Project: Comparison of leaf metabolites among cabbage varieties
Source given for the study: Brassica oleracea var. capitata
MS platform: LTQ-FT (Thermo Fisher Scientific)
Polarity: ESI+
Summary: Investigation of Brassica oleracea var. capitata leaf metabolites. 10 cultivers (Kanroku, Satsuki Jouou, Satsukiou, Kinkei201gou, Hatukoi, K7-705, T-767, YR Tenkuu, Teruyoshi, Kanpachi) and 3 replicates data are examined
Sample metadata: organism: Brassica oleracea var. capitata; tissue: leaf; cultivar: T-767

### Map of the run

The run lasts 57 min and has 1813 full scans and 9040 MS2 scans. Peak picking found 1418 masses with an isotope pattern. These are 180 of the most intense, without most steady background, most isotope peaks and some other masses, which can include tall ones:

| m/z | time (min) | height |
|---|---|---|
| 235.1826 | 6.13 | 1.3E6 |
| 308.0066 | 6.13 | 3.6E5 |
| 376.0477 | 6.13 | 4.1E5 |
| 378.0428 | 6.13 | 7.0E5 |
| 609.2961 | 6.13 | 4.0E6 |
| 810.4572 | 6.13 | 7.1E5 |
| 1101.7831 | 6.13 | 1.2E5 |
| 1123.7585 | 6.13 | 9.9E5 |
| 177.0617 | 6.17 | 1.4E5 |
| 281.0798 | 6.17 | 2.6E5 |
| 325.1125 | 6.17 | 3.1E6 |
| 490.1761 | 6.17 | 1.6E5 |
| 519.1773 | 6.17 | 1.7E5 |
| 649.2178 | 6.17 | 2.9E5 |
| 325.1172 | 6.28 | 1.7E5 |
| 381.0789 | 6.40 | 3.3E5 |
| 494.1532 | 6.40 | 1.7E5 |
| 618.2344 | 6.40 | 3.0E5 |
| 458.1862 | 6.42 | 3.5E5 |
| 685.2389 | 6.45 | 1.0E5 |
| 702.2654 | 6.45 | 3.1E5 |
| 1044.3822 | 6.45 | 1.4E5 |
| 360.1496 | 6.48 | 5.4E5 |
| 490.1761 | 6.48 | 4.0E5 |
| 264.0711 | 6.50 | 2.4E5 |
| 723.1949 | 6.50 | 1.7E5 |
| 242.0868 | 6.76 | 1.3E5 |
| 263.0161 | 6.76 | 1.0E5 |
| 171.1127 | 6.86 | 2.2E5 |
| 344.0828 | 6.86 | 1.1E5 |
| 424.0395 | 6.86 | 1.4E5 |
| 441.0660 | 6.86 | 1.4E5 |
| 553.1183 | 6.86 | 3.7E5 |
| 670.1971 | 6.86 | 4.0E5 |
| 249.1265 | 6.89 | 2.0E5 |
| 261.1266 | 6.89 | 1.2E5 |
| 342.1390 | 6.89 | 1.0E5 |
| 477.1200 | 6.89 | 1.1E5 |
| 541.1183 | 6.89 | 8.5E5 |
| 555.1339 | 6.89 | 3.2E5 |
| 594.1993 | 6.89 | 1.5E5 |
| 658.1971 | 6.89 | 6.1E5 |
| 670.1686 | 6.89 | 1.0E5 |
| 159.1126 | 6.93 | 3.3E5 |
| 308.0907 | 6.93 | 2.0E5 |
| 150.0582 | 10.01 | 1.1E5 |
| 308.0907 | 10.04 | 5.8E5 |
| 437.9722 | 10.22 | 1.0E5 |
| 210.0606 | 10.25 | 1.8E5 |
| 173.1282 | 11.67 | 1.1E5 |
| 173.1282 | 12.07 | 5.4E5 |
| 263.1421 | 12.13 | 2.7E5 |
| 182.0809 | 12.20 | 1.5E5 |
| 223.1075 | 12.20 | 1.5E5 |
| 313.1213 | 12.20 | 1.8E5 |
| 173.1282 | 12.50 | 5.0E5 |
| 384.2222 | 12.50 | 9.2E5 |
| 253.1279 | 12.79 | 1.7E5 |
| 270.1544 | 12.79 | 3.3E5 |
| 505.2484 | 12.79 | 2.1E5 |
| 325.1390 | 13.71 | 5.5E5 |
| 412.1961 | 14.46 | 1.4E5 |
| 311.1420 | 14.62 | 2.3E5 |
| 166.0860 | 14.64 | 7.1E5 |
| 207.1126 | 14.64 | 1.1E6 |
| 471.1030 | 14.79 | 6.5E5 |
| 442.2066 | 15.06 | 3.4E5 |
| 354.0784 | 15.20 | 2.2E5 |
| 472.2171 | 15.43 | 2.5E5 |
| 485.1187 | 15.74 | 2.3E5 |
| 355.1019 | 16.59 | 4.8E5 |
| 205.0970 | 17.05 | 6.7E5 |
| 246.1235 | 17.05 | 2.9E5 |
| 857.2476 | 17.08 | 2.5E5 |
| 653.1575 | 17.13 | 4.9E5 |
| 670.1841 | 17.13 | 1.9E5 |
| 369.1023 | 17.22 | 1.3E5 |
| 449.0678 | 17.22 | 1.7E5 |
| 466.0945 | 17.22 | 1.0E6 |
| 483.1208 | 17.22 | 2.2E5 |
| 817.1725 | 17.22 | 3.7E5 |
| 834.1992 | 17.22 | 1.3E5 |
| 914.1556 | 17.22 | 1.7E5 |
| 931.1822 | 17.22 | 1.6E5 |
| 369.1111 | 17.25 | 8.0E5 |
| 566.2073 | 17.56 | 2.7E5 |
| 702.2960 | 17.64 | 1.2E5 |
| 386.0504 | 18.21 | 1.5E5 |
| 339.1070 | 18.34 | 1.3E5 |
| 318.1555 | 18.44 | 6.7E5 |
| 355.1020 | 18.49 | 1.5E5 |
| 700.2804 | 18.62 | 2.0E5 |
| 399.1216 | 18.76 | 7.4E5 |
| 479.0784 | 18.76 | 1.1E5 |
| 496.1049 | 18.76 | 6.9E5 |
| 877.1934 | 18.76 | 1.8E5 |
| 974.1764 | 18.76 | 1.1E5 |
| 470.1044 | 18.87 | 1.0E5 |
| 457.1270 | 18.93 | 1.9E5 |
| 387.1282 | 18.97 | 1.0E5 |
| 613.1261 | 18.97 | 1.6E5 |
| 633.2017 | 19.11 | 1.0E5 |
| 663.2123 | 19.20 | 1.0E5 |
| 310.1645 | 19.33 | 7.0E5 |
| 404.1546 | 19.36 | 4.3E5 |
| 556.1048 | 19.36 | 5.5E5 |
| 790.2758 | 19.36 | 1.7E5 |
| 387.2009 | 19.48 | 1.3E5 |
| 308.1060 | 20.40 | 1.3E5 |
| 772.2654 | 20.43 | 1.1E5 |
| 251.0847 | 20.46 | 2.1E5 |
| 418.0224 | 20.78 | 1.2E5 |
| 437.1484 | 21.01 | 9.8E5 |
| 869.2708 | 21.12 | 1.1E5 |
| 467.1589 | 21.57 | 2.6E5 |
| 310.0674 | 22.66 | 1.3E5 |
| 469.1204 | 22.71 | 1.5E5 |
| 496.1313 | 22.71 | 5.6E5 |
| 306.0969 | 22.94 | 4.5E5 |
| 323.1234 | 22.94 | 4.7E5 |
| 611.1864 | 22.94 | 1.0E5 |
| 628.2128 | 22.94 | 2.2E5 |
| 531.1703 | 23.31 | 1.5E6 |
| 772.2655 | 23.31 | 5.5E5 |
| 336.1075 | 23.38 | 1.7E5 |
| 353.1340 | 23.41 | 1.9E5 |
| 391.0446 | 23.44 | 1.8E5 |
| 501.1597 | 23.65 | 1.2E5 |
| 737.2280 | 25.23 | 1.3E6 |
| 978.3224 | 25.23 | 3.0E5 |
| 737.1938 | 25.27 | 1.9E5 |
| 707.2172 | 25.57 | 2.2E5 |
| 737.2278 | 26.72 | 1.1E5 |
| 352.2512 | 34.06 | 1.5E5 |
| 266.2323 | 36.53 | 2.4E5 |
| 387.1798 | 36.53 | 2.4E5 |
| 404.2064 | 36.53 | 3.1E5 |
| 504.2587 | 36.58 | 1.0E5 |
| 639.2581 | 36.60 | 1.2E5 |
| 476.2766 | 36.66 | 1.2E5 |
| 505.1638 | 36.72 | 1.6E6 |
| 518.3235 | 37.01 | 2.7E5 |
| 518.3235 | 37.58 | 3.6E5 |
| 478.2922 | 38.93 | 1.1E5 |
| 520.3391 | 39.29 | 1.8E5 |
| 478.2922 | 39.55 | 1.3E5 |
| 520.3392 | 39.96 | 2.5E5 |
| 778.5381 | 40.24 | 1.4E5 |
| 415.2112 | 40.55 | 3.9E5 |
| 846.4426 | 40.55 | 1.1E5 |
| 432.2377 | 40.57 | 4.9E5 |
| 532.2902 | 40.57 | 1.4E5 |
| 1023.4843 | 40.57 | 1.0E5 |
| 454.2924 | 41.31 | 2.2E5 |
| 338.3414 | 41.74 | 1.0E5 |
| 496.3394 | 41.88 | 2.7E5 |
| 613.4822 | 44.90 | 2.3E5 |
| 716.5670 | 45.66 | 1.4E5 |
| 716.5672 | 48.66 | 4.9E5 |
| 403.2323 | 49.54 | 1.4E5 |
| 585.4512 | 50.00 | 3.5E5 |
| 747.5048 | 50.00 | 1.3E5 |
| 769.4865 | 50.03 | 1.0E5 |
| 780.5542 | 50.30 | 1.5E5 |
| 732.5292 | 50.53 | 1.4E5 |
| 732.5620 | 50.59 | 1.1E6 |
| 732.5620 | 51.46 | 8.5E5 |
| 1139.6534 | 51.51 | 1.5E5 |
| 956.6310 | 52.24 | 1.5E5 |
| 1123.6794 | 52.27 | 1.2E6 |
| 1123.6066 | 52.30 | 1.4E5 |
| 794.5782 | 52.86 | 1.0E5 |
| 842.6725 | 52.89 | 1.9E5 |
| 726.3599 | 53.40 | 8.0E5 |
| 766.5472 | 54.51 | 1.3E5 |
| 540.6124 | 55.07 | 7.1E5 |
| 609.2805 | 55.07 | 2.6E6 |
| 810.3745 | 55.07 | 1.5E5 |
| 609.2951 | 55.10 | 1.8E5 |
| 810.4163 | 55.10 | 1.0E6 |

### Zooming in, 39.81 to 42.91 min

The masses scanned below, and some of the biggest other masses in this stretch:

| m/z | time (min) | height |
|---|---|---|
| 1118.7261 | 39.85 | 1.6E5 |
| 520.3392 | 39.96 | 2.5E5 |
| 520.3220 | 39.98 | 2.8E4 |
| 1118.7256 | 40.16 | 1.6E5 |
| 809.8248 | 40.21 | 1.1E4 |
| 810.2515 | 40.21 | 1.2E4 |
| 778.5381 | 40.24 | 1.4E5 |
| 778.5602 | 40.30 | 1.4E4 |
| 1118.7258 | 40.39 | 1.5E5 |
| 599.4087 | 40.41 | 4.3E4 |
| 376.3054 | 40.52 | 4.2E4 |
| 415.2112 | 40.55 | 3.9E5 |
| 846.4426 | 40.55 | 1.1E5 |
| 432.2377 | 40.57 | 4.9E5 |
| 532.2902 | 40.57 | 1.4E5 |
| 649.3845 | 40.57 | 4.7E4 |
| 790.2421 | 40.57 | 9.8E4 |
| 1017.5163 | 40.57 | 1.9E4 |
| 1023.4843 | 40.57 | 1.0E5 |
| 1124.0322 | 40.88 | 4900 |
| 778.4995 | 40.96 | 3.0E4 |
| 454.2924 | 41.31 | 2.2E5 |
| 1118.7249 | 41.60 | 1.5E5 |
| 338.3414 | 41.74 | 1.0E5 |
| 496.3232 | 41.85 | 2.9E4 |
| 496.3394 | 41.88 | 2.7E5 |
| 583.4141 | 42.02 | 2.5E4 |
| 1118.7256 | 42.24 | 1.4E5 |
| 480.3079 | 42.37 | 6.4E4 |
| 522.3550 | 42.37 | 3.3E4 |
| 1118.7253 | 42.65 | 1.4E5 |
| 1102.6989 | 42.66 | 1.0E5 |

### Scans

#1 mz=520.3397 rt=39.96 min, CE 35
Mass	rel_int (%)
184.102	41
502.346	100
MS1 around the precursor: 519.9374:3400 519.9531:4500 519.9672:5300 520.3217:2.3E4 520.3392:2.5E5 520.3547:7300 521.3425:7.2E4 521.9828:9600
Tentative composition C26H51NO7P+. Much of the strong signal is not assigned to this ion.

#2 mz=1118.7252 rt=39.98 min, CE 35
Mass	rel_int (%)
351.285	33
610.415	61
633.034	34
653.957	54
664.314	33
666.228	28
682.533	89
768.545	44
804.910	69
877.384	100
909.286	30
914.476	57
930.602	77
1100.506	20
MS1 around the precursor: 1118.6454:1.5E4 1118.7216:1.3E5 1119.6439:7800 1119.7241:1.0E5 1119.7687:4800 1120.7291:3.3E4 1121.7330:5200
Tentative composition C60H96N9O11+. Another ion of the same compound would help confirm this. Much of the strong signal is not assigned to this ion.

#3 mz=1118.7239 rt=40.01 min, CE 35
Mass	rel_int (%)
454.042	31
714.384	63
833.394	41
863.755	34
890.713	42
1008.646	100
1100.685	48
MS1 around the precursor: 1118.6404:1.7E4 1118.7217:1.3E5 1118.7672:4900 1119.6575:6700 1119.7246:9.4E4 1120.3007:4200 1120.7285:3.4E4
Tentative composition C60H96N9O11+. Another ion of the same compound would help confirm this. (p = 0.71)

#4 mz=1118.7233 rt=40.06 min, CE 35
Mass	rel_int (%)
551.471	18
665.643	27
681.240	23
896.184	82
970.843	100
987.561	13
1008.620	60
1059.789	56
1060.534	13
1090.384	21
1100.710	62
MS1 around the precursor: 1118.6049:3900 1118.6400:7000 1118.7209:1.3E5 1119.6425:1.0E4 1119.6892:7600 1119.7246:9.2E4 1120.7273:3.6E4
Tentative composition C60H96N9O11+. Another ion of the same compound would help confirm this. Much of the strong signal is not assigned to this ion.

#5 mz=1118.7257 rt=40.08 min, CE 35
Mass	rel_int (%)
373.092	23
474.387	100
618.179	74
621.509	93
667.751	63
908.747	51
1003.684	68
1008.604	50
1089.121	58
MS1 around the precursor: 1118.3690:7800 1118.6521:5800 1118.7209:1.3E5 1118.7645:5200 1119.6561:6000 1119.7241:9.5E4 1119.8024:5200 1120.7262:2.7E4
Tentative composition C60H96N9O11+. Another ion of the same compound would help confirm this. (p = 0.69).
Peak formulas, by exact mass:
1008.604 C52H82N9O11+

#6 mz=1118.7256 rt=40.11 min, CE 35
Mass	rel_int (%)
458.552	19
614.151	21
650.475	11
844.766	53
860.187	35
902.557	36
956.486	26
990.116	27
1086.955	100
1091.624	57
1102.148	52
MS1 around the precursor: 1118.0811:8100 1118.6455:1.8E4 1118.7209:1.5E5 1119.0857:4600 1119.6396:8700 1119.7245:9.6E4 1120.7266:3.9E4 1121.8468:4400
Tentative composition C60H96N9O11+. Another ion of the same compound would help confirm this. Much of the strong signal is not assigned to this ion.

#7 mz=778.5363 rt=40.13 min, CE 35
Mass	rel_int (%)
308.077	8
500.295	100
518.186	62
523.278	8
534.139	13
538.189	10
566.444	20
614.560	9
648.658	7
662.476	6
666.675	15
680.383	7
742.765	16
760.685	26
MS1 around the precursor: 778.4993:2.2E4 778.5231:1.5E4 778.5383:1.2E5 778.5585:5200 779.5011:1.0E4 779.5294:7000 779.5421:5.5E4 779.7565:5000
Tentative composition C44H77NO8P+. Much of the strong signal is not assigned to this ion.

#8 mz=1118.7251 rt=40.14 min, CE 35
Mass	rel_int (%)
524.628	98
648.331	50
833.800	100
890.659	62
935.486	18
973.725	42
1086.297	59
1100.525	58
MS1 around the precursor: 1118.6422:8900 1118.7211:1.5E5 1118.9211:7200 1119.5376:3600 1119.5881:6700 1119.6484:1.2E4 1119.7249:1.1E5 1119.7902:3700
Tentative composition C60H96N9O11+. Another ion of the same compound would help confirm this. Much of the strong signal is not assigned to this ion.

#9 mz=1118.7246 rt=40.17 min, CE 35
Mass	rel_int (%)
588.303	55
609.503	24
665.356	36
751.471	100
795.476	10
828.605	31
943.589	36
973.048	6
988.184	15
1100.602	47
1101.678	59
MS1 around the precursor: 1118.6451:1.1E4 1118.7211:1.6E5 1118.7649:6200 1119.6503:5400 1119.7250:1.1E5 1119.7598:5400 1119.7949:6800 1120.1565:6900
Tentative composition C60H96N9O11+. Another ion of the same compound would help confirm this. (p = 0.82)

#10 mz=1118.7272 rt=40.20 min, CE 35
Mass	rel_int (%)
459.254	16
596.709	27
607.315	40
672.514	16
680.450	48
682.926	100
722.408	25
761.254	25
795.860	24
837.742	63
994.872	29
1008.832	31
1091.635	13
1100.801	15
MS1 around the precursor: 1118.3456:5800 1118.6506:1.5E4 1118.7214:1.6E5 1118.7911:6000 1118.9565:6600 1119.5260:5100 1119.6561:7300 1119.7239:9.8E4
Tentative composition C60H96N9O11+. Another ion of the same compound would help confirm this. Much of the strong signal is not assigned to this ion.

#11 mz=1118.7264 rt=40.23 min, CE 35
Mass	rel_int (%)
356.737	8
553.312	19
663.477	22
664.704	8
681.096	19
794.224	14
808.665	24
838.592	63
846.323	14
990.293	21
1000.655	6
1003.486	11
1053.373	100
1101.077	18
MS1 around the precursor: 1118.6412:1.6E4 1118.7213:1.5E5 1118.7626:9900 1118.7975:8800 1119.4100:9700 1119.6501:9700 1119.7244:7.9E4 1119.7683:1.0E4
Tentative composition C60H96N9O11+. Another ion of the same compound would help confirm this. Much of the strong signal is not assigned to this ion.

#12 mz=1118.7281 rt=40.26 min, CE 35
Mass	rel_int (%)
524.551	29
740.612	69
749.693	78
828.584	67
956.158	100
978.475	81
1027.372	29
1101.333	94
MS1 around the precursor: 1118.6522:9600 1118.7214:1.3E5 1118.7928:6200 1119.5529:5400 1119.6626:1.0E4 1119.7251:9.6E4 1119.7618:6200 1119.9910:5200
Tentative composition C60H96N9O11+. Another ion of the same compound would help confirm this. Much of the strong signal is not assigned to this ion.

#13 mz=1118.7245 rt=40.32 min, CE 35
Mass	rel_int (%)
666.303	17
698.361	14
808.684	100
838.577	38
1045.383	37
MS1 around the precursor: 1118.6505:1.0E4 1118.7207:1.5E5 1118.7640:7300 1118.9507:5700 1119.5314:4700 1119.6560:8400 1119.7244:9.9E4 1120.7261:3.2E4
Tentative composition C55H110NO17P2+. (p = 0.51).
Peak formulas, by exact mass:
666.303 C26H54NO14P2+

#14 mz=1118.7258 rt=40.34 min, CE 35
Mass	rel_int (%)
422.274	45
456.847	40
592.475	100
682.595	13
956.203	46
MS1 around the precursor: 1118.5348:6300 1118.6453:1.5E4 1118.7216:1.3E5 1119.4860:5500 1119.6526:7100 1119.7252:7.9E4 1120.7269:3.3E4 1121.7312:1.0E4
Tentative composition C60H96N9O11+. Another ion of the same compound would help confirm this. Much of the strong signal is not assigned to this ion.

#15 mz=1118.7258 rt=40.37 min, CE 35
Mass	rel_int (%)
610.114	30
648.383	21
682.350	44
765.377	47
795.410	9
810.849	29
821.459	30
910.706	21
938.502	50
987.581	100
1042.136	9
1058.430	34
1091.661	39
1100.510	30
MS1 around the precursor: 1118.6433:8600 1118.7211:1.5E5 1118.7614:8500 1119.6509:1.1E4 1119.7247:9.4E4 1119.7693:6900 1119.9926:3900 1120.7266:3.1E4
Tentative composition C60H96N9O11+. Another ion of the same compound would help confirm this. (p = 0.83).
Peak formulas, by exact mass:
987.581 C54H79N6O11+

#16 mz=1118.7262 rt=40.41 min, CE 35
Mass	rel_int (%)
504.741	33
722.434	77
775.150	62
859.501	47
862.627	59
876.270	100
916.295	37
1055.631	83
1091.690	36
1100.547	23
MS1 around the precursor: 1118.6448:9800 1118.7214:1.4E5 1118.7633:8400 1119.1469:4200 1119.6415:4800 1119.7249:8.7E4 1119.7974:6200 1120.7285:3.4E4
Tentative composition C60H96N9O11+. Another ion of the same compound would help confirm this.

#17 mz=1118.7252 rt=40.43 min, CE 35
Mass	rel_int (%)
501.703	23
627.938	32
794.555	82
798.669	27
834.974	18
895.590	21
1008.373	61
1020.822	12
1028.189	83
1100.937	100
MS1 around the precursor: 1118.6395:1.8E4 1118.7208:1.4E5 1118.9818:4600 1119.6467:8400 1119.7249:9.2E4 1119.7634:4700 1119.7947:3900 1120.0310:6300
Tentative composition C60H96N9O11+. Another ion of the same compound would help confirm this. Much of the strong signal is not assigned to this ion.

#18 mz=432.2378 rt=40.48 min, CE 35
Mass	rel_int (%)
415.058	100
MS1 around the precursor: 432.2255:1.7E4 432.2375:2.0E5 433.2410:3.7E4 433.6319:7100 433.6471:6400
Tentative composition C24H34NO6+. A better scan would help confirm this. Much of the strong signal is not assigned to this ion.

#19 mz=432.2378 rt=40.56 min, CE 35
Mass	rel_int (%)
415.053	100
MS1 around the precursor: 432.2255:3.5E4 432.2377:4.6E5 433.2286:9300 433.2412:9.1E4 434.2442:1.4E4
Tentative composition C24H34NO6+. A better scan would help confirm this. Much of the strong signal is not assigned to this ion.

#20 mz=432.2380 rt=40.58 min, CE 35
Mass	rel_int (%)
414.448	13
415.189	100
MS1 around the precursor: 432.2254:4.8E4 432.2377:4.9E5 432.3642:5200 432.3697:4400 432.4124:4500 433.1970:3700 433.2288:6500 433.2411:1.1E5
Tentative composition C24H34NO6+. A better scan would help confirm this. Much of the strong signal is not assigned to this ion.

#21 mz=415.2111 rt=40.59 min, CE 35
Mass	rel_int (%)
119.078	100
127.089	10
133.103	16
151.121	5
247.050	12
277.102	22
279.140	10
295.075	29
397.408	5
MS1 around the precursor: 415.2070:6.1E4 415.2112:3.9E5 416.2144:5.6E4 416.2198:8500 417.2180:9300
Tentative composition C24H31O6+. Another ion of the same compound would help confirm this. Much of the strong signal is not assigned to this ion.

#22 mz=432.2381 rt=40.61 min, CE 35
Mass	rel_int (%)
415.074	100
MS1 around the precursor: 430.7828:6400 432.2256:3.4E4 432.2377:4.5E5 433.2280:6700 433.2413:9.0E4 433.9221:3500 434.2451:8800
Tentative composition C24H34NO6+. A better scan would help confirm this. Much of the strong signal is not assigned to this ion.

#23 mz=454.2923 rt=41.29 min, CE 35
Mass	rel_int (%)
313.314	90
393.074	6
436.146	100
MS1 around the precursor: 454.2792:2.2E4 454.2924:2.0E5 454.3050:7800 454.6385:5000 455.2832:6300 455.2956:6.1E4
Tentative composition C21H45NO7P+. A better scan would help confirm this. Much of the strong signal is not assigned to this ion.

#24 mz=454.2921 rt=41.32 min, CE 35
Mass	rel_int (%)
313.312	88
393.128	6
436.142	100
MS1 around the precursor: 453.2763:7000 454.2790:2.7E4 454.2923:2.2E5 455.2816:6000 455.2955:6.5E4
Tentative composition C21H45NO7P+. A better scan would help confirm this. Much of the strong signal is not assigned to this ion.

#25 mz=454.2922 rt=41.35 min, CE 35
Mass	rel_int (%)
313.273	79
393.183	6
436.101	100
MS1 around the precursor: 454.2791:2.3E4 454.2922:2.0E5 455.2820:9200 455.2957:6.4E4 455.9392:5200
Tentative composition C21H45NO7P+. Much of the strong signal is not assigned to this ion.

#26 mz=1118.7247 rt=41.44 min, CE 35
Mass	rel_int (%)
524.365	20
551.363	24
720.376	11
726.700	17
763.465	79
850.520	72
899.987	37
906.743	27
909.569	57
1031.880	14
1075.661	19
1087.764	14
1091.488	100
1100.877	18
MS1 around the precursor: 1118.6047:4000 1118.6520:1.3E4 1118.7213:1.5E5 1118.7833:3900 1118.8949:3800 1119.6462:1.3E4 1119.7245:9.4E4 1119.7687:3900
Tentative composition C60H96N9O11+. Another ion of the same compound would help confirm this. (p = 0.72)

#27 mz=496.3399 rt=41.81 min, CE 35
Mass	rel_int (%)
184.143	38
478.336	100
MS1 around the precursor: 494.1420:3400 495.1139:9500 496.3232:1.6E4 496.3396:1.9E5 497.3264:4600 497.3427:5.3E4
Tentative composition C24H51NO7P+. A better scan would help confirm this.

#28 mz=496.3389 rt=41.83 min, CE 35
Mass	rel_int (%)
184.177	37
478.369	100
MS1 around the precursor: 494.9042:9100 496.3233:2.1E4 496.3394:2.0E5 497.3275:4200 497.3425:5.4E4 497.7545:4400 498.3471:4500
Tentative composition C24H51NO7P+. A better scan would help confirm this. Much of the strong signal is not assigned to this ion.

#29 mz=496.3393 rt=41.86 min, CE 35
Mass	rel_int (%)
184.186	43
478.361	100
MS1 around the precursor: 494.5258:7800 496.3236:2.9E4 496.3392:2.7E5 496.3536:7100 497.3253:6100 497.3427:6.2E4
Tentative composition C24H51NO7P+. A better scan would help confirm this. Much of the strong signal is not assigned to this ion.

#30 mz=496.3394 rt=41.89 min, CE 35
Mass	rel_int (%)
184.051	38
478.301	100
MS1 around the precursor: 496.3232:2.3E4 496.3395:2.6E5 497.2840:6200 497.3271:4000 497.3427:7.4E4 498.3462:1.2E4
Tentative composition C24H51NO7P+. A better scan would help confirm this. (p = 0.70)

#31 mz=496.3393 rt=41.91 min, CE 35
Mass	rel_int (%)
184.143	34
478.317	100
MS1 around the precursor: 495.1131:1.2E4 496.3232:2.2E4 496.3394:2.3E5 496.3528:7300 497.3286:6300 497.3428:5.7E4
Tentative composition C24H51NO7P+. A better scan would help confirm this. Much of the strong signal is not assigned to this ion.

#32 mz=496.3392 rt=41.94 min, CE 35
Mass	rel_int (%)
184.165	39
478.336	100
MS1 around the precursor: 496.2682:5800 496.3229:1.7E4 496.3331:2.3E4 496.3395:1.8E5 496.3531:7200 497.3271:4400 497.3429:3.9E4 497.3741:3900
Tentative composition C24H51NO7P+. A better scan would help confirm this.

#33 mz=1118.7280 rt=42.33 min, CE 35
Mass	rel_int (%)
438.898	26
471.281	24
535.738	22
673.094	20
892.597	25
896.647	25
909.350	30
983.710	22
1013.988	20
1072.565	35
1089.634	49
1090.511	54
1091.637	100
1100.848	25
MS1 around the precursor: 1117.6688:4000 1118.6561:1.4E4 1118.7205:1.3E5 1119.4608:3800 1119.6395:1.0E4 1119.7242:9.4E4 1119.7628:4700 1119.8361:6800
Tentative composition C60H96N9O11+. Another ion of the same compound would help confirm this. Much of the strong signal is not assigned to this ion.

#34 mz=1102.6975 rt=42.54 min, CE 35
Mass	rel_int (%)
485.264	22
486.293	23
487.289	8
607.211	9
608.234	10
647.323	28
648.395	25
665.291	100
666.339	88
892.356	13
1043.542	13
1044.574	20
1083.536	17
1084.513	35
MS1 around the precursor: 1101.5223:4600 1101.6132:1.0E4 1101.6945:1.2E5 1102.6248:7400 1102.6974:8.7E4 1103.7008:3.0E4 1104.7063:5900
Tentatively Aureobasidin A, CCC(C)C1NC(=O)C2CCCN2C(=O)C(Cc2ccccc2)N(C)C(=O)C(Cc2ccccc2)NC(=O)C(C(C)C)N(C)C(=O)C(C(C)CC)OC(=O)C(C(C)(C)O)N(C)C(=O)C(CC(C)C)NC(=O)C(C(C)C)N(C)C1=O or a related isomer (C60H92N8O11, [M+H]+). What was isolated is the M+1 isotope of that ion. (p = 0.52)

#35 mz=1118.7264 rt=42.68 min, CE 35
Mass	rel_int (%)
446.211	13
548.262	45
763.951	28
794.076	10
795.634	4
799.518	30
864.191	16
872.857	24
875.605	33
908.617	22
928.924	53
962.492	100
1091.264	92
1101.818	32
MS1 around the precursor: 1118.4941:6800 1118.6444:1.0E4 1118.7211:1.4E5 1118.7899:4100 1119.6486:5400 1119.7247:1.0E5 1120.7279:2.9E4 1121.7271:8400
Tentative composition C60H96N9O11+. Another ion of the same compound would help confirm this. Much of the strong signal is not assigned to this ion.

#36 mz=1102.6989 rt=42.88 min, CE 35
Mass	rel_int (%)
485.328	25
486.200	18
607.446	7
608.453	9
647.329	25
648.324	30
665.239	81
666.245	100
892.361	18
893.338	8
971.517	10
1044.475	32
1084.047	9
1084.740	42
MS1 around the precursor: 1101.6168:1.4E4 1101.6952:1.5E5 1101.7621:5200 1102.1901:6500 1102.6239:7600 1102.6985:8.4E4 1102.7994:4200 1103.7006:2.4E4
Tentatively Aureobasidin A, CCC(C)C1NC(=O)C2CCCN2C(=O)C(Cc2ccccc2)N(C)C(=O)C(Cc2ccccc2)NC(=O)C(C(C)C)N(C)C(=O)C(C(C)CC)OC(=O)C(C(C)(C)O)N(C)C(=O)C(CC(C)C)NC(=O)C(C(C)C)N(C)C1=O or a related isomer (C60H92N8O11, [M+H]+). What was isolated is the M+1 isotope of that ion. (p = 0.52)

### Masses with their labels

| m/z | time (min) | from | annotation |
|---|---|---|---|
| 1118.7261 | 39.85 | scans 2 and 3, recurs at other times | tentatively C60H96N9O11+ (the spectrum may be mixed) (perhaps background, or a peak's tail) |
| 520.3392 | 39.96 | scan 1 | tentatively C26H51NO7P+ (the spectrum may be mixed) |
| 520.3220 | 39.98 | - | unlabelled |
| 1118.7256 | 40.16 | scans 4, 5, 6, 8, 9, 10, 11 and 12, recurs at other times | tentatively C60H96N9O11+ (the spectrum may be mixed) (perhaps background, or a peak's tail) |
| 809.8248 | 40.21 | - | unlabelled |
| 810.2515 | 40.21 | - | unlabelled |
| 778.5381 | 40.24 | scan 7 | tentatively C44H77NO8P+ (the spectrum may be mixed) |
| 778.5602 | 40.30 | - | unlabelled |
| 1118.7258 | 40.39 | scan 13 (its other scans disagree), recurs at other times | tentatively C55H110NO17P2+ (perhaps background, or a peak's tail) |
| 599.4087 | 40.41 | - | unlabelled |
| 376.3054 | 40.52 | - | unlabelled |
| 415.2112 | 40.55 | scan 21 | tentatively C24H31O6+ (the spectrum may be mixed) |
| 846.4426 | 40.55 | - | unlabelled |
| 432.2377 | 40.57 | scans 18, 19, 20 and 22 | tentatively C24H34NO6+ (the spectrum may be mixed) |
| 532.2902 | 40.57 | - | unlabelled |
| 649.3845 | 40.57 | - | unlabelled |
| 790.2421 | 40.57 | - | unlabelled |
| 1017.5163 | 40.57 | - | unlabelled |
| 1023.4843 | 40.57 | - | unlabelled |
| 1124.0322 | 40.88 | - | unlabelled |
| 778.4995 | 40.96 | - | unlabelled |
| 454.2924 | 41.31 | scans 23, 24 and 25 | tentatively C21H45NO7P+ (the spectrum may be mixed) |
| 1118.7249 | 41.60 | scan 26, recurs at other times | tentatively C60H96N9O11+ (perhaps background, or a peak's tail) |
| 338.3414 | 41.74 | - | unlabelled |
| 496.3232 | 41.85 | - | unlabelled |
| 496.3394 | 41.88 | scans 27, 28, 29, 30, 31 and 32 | tentatively C24H51NO7P+ |
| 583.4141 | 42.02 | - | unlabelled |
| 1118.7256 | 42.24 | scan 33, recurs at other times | tentatively C60H96N9O11+ (the spectrum may be mixed) (perhaps background, or a peak's tail) |
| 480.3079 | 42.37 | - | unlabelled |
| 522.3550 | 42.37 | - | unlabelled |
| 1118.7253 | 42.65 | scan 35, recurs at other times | tentatively C60H96N9O11+ (the spectrum may be mixed) (perhaps background, or a peak's tail) |
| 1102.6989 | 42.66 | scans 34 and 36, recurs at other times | perhaps an isotope peak of C60H93N8O11+ (perhaps background, or a peak's tail) |